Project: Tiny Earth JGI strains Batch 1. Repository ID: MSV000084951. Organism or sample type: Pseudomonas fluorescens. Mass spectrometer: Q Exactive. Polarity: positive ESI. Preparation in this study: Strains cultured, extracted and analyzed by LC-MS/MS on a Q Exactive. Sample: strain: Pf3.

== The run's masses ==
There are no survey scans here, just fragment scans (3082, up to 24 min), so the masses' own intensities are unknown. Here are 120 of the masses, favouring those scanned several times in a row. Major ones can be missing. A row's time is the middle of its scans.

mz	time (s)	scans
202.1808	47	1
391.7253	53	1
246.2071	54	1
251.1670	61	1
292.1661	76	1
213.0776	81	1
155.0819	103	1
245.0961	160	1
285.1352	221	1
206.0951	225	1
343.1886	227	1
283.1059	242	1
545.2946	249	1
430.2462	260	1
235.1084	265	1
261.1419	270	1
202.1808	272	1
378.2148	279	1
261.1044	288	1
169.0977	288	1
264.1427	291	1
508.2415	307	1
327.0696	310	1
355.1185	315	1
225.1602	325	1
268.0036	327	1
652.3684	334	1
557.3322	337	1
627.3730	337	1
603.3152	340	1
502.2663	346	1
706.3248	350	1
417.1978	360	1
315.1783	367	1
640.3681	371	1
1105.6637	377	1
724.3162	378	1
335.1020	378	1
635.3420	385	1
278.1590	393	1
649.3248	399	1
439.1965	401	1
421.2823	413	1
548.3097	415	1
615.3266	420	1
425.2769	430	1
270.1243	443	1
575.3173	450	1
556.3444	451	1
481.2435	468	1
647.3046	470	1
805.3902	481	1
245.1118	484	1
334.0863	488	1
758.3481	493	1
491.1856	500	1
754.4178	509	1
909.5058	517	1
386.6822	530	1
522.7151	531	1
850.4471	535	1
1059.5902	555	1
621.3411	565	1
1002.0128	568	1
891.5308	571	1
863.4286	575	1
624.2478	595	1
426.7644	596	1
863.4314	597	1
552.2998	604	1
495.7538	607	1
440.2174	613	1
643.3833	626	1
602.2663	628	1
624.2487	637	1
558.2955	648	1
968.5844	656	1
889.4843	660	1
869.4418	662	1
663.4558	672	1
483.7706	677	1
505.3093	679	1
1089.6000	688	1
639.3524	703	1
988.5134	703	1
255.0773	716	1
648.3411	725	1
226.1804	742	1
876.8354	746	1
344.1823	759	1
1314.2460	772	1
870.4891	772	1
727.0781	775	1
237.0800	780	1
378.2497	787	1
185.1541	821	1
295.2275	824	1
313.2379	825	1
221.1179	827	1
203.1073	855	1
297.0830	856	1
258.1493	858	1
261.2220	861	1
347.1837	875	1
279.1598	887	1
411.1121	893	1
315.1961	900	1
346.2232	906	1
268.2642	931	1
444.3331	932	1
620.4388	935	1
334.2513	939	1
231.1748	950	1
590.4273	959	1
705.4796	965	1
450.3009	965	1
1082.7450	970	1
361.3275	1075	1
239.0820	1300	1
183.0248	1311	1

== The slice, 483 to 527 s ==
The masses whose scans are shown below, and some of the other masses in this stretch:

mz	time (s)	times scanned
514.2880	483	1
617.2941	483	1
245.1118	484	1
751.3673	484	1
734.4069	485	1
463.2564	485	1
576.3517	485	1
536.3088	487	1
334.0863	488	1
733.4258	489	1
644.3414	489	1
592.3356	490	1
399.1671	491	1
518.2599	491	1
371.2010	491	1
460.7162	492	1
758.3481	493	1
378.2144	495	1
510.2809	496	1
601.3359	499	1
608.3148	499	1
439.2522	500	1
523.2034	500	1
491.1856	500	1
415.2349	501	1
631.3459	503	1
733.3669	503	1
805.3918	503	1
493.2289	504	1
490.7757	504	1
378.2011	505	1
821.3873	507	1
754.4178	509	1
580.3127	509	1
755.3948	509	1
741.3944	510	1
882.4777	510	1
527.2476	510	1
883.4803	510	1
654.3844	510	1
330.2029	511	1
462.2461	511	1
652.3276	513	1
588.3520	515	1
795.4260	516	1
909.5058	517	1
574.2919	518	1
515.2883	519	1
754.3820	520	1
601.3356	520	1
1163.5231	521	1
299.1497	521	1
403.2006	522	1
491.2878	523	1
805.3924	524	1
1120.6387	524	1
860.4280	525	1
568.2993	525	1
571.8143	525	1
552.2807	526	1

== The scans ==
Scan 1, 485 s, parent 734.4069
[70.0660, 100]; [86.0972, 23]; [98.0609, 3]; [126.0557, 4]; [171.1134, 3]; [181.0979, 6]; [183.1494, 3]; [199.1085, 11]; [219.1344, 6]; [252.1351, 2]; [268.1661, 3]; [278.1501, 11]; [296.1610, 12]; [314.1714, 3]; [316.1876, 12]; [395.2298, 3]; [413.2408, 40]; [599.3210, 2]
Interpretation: Ion formula probably C35H56N7O10+.
Peak formulas, by exact mass: 70.0660: C4H8N+; 86.0972: C5H12N+; 181.0979: C9H13N2O2+; 199.1085: C9H15N2O3+; 219.1344: C9H19N2O4+; 278.1501: C14H20N3O3+; 296.1610: C14H22N3O4+; 316.1876: C14H26N3O5+

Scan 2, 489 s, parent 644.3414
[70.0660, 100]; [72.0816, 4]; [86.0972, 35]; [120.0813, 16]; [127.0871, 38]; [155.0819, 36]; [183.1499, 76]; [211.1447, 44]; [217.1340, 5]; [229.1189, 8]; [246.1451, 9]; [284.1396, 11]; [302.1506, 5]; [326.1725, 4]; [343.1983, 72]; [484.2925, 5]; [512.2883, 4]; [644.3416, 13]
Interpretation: Likely formula C31H45N7O8 ([M+H]+, ion C31H46N7O8+). Likely class: Polypeptides.
Peak formulas, by exact mass: 70.0660: C4H8N+; 72.0816: C4H10N+; 86.0972: C5H12N+; 120.0813: C8H10N+; 127.0871: C6H11N2O+; 155.0819: C7H11N2O2+; 183.1499: C10H19N2O+; 211.1447: C11H19N2O2+; 217.1340: C13H17N2O+; 229.1189: C10H17N2O4+; 246.1451: C10H20N3O4+; 284.1396: C16H18N3O2+; 302.1506: C16H20N3O3+; 326.1725: C15H24N3O5+; 343.1983: C15H27N4O5+; 512.2883: C27H38N5O5+; 644.3416: precursor

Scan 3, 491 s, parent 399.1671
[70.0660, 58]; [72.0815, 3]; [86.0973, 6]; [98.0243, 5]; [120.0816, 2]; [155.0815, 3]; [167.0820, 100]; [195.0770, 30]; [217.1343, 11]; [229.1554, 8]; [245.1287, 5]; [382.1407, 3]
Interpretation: Likely formula C20H22N4O5 ([M+H]+, ion C20H23N4O5+).
Peak formulas, by exact mass: 70.0660: C4H8N+; 86.0973: C5H12N+; 98.0243: C4H4NO2+; 167.0820: C8H11N2O2+; 195.0770: C9H11N2O3+; 217.1343: C13H17N2O+; 245.1287: C14H17N2O2+

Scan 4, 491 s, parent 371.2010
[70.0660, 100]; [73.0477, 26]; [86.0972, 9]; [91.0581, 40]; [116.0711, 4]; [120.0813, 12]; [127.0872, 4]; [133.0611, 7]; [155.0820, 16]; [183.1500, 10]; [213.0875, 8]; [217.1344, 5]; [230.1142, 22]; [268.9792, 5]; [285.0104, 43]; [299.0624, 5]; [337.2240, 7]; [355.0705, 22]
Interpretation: By mass alone: 155.0820 C7H11N2O2+, 120.0813 C8H10N+, 86.0972 C5H12N+.

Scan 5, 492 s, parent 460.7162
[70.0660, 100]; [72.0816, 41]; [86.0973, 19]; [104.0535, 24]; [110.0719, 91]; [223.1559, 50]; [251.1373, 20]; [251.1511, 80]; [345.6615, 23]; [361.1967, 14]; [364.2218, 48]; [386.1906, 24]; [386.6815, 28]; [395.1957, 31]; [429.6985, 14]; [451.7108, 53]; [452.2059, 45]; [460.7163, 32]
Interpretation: By mass alone: 110.0719 C5H8N3+.

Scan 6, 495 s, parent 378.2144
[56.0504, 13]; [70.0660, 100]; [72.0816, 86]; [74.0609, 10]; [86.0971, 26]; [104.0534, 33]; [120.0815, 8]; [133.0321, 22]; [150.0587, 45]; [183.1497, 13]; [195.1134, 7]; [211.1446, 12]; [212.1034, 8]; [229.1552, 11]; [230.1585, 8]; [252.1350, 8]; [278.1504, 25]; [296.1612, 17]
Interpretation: By mass alone: 120.0815 C8H10N+, 86.0971 C5H12N+.

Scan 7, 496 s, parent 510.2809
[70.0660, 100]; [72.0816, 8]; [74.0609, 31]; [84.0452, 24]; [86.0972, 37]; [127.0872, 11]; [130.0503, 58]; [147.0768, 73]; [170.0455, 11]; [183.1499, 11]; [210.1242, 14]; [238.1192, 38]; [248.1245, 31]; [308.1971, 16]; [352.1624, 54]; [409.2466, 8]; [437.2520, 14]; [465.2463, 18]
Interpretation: By mass alone: 170.0455 C7H8NO4+, 147.0768 C5H11N2O3+, 130.0503 C5H8NO3+, 127.0872 C6H11N2O+, 86.0972 C5H12N+, 84.0452 C4H6NO+.

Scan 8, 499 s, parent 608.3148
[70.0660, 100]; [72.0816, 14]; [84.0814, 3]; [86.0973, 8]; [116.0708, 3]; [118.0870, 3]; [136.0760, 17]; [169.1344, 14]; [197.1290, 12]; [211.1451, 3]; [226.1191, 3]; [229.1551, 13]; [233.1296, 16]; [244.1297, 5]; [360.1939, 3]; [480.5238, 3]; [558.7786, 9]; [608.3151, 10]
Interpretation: Ion formula probably C29H46N5O7S+. Another ion of the same compound would help confirm this.
Peak formulas, by exact mass: 70.0660: C4H8N+; 72.0816: C4H10N+; 86.0973: C5H12N+; 136.0760: C8H10NO+; 169.1344: C9H17N2O+; 197.1290: C10H17N2O2+; 229.1551: C11H21N2O3+; 233.1296: C13H17N2O2+; 244.1297: C10H18N3O4+; 608.3151: precursor

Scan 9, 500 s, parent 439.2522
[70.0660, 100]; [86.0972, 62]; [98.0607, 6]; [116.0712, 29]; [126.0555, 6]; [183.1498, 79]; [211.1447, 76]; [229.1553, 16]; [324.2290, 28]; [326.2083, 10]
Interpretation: By mass alone: 126.0555 C6H8NO2+, 116.0712 C5H10NO2+, 98.0607 C5H8NO+, 86.0972 C5H12N+.

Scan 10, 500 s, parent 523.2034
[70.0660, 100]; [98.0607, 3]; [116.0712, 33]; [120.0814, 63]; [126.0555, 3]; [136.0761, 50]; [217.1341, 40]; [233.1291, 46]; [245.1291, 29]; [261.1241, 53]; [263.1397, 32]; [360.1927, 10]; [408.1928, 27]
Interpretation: By mass alone: 136.0761 C8H10NO+, 120.0814 C8H10N+, 116.0712 C5H10NO2+.

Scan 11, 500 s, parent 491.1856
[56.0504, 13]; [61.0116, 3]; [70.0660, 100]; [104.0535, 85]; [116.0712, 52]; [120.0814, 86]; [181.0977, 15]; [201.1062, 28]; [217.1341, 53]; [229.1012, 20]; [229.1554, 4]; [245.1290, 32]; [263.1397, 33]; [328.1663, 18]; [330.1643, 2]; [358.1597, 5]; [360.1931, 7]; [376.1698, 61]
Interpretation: By mass alone: 120.0814 C8H10N+, 116.0712 C5H10NO2+.

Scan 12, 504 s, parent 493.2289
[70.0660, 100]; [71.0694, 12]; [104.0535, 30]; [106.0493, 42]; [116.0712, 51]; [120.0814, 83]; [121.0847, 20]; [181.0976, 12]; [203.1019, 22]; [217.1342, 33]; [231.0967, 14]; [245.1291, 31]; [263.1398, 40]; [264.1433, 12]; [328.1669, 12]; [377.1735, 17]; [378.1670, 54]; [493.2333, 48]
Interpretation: By mass alone: 120.0814 C8H10N+, 116.0712 C5H10NO2+.

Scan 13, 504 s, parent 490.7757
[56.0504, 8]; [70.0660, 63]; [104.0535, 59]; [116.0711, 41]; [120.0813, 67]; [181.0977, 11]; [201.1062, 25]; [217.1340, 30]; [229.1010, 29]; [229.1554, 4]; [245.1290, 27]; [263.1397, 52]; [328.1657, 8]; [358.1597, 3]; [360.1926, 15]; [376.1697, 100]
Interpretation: By mass alone: 120.0813 C8H10N+, 116.0711 C5H10NO2+.

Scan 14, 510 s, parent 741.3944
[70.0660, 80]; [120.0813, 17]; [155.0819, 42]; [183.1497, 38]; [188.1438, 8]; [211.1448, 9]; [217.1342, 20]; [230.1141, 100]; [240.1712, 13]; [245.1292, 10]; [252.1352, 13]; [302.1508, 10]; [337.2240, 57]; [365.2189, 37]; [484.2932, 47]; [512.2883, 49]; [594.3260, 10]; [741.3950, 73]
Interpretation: [M+H]+ of C36H52N8O9; a weak lead is CCC(C)C(NC(=O)C1CCCN1C(=O)CNC(=O)C1CCCN1C(=O)C(N)Cc1ccccc1)C(=O)N1CCCC1C(=O)NC(CC(N)=O)C(=O)O or something close to it.
Possible structures for C36H52N8O9 [M+H]+ (probability): 0.38 CCC(C)C(NC(=O)C1CCCN1C(=O)CNC(=O)C1CCCN1C(=O)C(N)Cc1ccccc1)C(=O)N1CCCC1C(=O)NC(CC(N)=O)C(=O)O; 0.62 other
Peak formulas, by exact mass: 70.0660: C4H8N+; 120.0813: C8H10N+; 155.0819: C7H11N2O2+; 183.1497: C10H19N2O+; 188.1438: C13H18N+; 211.1448: C11H19N2O2+; 217.1342: C13H17N2O+; 230.1141: C9H16N3O4+; 240.1712: C12H22N3O2+; 245.1292: C14H17N2O2+; 252.1352: C12H18N3O3+; 302.1508: C16H20N3O3+; 594.3260: C27H44N7O8+; 741.3950: precursor

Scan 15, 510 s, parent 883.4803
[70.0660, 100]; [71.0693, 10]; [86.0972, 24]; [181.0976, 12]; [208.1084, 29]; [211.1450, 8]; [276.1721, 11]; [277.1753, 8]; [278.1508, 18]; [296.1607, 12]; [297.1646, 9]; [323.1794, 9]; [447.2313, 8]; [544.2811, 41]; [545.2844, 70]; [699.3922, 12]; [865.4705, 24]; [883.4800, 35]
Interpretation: Losses from the precursor: H2O to 865.4705. By mass alone: 86.0972 C5H12N+.

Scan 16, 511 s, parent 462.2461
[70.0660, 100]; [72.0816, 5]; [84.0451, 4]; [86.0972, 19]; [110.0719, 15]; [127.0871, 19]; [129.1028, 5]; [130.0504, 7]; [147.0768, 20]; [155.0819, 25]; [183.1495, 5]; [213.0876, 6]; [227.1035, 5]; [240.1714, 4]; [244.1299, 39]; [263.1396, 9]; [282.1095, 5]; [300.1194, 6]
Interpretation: By mass alone: 155.0819 C7H11N2O2+, 147.0768 C5H11N2O3+, 130.0504 C5H8NO3+, 127.0871 C6H11N2O+, 110.0719 C5H8N3+, 86.0972 C5H12N+.

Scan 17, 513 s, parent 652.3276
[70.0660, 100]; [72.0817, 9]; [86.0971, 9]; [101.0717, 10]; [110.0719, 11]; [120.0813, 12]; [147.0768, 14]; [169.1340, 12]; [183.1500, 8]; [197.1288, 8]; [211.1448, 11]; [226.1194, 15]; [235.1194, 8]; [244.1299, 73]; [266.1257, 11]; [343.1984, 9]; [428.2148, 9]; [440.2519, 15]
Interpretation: By mass alone: 169.1340 C9H17N2O+, 147.0768 C5H11N2O3+, 120.0813 C8H10N+, 110.0719 C5H8N3+, 101.0717 C4H9N2O+, 86.0971 C5H12N+.

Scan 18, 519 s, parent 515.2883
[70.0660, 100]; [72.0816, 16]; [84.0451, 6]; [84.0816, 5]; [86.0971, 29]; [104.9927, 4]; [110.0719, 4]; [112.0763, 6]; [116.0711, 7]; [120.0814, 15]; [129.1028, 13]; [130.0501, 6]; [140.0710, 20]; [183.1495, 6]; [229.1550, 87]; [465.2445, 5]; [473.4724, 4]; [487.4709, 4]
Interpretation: Likely formula C27H38N4O6 ([M+H]+, ion C27H39N4O6+).
Peak formulas, by exact mass: 70.0660: C4H8N+; 72.0816: C4H10N+; 84.0451: C4H6NO+; 84.0816: C5H10N+; 86.0971: C5H12N+; 110.0719: C5H8N3+; 112.0763: C6H10NO+; 116.0711: C5H10NO2+; 120.0814: C8H10N+; 129.1028: C6H13N2O+; 130.0501: C5H8NO3+; 140.0710: C7H10NO2+; 183.1495: C10H19N2O+; 229.1550: C11H21N2O3+

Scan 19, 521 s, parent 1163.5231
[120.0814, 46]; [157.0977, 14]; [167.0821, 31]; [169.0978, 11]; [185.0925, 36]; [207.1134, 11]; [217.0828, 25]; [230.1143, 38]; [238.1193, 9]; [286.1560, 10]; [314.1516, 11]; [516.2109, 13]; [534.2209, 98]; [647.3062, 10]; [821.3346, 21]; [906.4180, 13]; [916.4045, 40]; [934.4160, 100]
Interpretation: By mass alone: 169.0978 C8H13N2O2+, 167.0821 C8H11N2O2+, 157.0977 C7H13N2O2+, 120.0814 C8H10N+.

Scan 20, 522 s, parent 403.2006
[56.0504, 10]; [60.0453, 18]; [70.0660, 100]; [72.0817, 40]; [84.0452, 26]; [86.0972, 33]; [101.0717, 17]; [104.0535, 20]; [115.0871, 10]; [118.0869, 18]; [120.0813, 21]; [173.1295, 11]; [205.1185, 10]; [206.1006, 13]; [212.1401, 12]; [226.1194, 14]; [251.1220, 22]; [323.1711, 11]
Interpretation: By mass alone: 173.1295 C8H17N2O2+, 120.0813 C8H10N+, 118.0869 C5H12NO2+, 115.0871 C5H11N2O+, 101.0717 C4H9N2O+, 86.0972 C5H12N+, 84.0452 C4H6NO+.

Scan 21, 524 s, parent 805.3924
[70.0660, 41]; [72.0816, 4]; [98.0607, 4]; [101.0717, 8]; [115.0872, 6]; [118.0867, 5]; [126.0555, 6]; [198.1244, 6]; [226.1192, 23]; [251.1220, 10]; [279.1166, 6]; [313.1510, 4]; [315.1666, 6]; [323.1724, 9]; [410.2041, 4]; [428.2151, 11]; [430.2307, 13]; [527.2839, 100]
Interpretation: Likely formula C37H56N8O10S ([M+H]+, ion C37H57N8O10S+).
Possible structures for C37H56N8O10S [M+H]+ (probability): 0.19 CSCCC(N)C(=O)NC(Cc1ccccc1)C(=O)N1CCCC1C(=O)N1CCCC1C(=O)NC(CCC(N)=O)C(=O)NC(CO)C(=O)NC(C(=O)O)C(C)C (in silico); 0.81 other
Peak formulas, by exact mass: 70.0660: C4H8N+; 98.0607: C5H8NO+; 101.0717: C4H9N2O+; 115.0872: C5H11N2O+; 118.0867: C5H12NO2+; 126.0555: C6H8NO2+; 198.1244: C9H16N3O2+; 226.1192: C10H16N3O3+; 323.1724: C15H23N4O4+; 428.2151: C18H30N5O7+

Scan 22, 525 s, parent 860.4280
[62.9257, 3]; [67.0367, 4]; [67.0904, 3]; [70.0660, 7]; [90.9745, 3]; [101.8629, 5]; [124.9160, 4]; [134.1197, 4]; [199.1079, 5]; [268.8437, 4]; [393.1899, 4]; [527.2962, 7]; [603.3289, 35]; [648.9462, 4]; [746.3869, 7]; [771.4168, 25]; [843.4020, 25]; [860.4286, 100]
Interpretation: Likely formula C41H59N9O10 ([M+Na]+, ion C41H59N9NaO10+). Another ion of the same compound would help confirm this.
Peak formulas, by exact mass: 70.0660: C4H8N+; 199.1079: C9H15N2O3+; 843.4020: C41H56N8NaO10+ (loss of NH3); 860.4286: precursor

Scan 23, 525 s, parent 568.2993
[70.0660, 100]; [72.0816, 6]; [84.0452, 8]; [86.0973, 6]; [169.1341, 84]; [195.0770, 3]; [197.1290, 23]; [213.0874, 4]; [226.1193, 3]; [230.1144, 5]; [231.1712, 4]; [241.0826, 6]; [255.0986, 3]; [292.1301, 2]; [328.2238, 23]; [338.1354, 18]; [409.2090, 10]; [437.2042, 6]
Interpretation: Likely formula C26H41N5O9 ([M+H]+, ion C26H42N5O9+). Likely class: Polypeptides.
Possible structures for C26H41N5O9 [M+H]+ (probability): 0.12 CC(C)CC(NC(=O)C(NC(=O)C1CCCN1C(=O)C(CCC(=O)O)NC(=O)C1CCC(=O)N1)C(C)C)C(=O)O (in silico); 0.88 other
Peak formulas, by exact mass: 70.0660: C4H8N+; 72.0816: C4H10N+; 84.0452: C4H6NO+; 86.0973: C5H12N+; 169.1341: C9H17N2O+; 197.1290: C10H17N2O2+; 213.0874: C9H13N2O4+; 230.1144: C9H16N3O4+; 241.0826: C10H13N2O5+; 328.2238: C16H30N3O4+; 338.1354: C15H20N3O6+; 409.2090: C19H29N4O6+; 437.2042: C20H29N4O7+

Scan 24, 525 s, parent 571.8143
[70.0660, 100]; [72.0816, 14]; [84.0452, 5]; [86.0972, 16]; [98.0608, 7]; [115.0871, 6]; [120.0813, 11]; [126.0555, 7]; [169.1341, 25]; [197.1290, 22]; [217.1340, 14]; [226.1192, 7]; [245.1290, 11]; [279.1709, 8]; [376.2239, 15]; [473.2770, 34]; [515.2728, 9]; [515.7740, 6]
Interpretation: By mass alone: 169.1341 C9H17N2O+, 126.0555 C6H8NO2+, 120.0813 C8H10N+, 115.0871 C5H11N2O+, 98.0608 C5H8NO+, 86.0972 C5H12N+.

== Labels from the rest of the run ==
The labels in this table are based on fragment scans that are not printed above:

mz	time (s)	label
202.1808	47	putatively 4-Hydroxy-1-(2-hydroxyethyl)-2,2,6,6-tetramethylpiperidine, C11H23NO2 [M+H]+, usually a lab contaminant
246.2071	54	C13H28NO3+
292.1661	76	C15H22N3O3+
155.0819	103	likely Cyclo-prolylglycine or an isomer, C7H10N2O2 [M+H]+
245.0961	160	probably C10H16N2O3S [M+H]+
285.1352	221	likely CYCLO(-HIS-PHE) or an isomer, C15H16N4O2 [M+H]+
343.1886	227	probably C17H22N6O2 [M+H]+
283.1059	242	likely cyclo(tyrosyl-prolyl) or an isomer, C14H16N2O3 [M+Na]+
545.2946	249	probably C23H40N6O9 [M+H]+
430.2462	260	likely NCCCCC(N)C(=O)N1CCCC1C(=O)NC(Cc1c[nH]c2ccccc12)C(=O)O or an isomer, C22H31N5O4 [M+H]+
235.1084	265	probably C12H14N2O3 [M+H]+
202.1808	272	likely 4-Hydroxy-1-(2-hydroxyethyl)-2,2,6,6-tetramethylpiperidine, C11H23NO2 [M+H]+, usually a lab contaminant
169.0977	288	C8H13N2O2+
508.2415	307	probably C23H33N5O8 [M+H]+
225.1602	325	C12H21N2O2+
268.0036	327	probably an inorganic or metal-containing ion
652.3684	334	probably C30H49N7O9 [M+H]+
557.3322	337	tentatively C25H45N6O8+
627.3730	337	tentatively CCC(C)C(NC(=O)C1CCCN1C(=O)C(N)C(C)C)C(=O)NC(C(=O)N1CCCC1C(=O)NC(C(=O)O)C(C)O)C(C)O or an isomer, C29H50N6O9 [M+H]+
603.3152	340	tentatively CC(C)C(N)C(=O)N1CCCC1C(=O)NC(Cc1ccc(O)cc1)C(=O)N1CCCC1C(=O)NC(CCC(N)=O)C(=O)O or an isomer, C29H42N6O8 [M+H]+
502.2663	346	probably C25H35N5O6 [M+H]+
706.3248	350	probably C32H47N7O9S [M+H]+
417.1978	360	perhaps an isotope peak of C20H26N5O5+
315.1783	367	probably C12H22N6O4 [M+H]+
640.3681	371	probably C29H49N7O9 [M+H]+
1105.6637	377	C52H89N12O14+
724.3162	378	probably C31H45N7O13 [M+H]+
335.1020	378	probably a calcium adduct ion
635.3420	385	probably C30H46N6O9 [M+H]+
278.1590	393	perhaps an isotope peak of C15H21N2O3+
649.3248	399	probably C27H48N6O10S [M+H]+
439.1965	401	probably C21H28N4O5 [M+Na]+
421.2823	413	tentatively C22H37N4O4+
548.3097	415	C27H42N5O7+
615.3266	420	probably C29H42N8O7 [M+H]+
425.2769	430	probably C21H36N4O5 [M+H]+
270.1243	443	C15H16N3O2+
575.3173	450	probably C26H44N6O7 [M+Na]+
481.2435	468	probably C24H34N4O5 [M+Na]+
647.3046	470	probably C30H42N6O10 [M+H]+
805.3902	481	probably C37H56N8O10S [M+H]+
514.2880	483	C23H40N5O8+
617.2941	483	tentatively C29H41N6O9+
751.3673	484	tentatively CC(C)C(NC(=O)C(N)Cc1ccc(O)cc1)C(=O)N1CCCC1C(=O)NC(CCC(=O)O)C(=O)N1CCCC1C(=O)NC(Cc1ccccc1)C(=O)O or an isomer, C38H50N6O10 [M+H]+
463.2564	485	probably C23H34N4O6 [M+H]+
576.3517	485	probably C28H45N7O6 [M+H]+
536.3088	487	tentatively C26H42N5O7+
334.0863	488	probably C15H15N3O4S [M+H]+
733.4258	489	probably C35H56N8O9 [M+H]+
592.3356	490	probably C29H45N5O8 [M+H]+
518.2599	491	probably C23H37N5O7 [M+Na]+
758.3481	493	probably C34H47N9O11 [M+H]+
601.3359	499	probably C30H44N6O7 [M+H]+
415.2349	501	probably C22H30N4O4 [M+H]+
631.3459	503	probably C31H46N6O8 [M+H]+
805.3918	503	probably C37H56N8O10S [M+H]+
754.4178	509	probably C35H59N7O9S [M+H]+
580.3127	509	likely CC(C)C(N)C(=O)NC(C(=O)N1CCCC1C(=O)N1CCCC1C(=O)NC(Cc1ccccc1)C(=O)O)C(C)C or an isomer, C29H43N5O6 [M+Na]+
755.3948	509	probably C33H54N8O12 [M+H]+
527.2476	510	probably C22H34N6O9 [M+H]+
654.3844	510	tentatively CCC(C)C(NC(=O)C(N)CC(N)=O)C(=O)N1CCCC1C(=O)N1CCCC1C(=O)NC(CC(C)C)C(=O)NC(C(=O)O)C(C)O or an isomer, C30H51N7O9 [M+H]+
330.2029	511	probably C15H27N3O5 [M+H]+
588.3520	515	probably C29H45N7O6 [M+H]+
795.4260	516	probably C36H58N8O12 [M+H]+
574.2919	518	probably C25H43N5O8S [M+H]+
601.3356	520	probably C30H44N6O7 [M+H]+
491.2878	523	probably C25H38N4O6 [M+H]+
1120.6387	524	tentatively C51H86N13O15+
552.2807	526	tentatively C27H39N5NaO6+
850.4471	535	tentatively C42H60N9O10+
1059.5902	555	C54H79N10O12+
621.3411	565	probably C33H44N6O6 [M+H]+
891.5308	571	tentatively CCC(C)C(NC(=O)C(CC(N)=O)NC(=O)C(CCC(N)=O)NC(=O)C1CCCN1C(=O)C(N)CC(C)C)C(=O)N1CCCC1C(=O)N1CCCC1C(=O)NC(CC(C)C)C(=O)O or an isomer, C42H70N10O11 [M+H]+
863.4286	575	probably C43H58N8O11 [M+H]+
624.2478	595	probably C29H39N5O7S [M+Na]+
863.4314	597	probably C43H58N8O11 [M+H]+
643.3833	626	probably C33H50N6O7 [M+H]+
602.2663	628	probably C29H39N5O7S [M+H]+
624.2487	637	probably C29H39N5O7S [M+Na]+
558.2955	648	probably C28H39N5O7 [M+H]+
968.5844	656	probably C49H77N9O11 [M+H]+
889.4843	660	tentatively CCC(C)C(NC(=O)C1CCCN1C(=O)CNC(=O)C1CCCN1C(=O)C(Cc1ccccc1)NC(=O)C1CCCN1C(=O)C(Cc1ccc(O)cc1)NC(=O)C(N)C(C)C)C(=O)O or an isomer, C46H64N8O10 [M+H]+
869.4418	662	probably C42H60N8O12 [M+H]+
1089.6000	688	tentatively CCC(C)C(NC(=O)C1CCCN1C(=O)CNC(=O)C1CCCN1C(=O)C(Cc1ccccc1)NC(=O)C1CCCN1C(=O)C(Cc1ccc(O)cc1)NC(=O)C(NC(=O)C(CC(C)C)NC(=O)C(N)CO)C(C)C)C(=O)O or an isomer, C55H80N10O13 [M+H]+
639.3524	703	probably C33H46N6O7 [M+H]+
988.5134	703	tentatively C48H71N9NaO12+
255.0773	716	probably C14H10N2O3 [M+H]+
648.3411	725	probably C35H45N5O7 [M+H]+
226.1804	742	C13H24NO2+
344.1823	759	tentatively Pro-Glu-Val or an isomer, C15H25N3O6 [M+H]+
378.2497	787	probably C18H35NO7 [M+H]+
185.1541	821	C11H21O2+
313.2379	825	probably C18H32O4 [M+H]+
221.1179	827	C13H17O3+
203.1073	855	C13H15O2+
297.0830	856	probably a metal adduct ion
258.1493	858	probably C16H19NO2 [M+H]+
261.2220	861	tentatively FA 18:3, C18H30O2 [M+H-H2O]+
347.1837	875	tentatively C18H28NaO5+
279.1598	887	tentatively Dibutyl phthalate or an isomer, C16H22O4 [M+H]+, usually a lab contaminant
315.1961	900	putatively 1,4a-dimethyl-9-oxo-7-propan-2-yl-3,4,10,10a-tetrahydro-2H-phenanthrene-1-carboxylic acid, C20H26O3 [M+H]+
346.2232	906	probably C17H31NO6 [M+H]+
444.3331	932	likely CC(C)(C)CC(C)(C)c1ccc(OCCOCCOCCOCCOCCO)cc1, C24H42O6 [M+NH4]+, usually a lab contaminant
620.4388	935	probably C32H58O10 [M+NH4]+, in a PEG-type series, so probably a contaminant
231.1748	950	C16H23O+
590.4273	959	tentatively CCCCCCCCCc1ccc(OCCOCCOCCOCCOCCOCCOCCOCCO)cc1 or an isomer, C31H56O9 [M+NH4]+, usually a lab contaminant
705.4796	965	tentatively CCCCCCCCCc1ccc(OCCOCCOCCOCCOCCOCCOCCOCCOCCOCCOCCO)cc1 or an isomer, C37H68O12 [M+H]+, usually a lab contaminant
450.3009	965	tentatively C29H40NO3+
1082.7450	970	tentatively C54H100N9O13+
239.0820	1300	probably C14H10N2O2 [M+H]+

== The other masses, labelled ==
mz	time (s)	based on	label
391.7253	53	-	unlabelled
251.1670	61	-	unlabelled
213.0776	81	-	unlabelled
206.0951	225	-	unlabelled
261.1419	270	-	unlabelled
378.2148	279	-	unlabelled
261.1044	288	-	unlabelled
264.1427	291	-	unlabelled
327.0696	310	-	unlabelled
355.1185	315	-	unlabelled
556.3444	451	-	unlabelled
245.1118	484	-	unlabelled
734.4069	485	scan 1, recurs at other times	tentatively C35H56N7O10+ (perhaps background, or a peak's tail)
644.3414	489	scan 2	probably C31H45N7O8 [M+H]+
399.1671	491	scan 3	probably C20H22N4O5 [M+H]+
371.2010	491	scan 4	unlabelled
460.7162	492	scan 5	unlabelled
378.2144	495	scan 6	unlabelled
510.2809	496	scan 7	unlabelled
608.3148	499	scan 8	tentatively C29H46N5O7S+
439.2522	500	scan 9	unlabelled
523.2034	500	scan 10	unlabelled
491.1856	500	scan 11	unlabelled
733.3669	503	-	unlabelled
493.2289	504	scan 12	unlabelled
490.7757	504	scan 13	unlabelled
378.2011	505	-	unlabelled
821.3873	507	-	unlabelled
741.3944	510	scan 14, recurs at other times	tentatively CCC(C)C(NC(=O)C1CCCN1C(=O)CNC(=O)C1CCCN1C(=O)C(N)Cc1ccccc1)C(=O)N1CCCC1C(=O)NC(CC(N)=O)C(=O)O or an isomer, C36H52N8O9 [M+H]+ (perhaps background, or a peak's tail)
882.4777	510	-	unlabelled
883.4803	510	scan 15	unlabelled
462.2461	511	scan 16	unlabelled
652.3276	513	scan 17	unlabelled
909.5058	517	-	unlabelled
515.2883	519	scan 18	probably C27H38N4O6 [M+H]+
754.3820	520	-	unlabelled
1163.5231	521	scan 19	unlabelled
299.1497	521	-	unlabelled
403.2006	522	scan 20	unlabelled
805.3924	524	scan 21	probably C37H56N8O10S [M+H]+
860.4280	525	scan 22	probably C41H59N9O10 [M+Na]+
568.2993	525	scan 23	probably C26H41N5O9 [M+H]+
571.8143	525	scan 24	unlabelled
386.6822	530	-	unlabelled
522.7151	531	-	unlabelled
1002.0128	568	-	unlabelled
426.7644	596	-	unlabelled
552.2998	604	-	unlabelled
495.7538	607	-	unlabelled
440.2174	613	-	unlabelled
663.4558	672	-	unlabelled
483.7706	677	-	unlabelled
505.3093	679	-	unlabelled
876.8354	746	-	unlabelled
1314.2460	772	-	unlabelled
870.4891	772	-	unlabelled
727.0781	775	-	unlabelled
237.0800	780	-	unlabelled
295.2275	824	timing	probably [M+H-H2O]+ of the molecule that gives 313.2379 (C18H32O4)
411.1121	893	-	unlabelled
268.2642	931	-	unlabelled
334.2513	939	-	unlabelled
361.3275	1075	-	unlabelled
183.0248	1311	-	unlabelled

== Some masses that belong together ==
- At 825 s, 2 masses probably come from one molecule, C18H32O4: 313.2379 [M+H]+ and 295.2275 [M+H-H2O]+.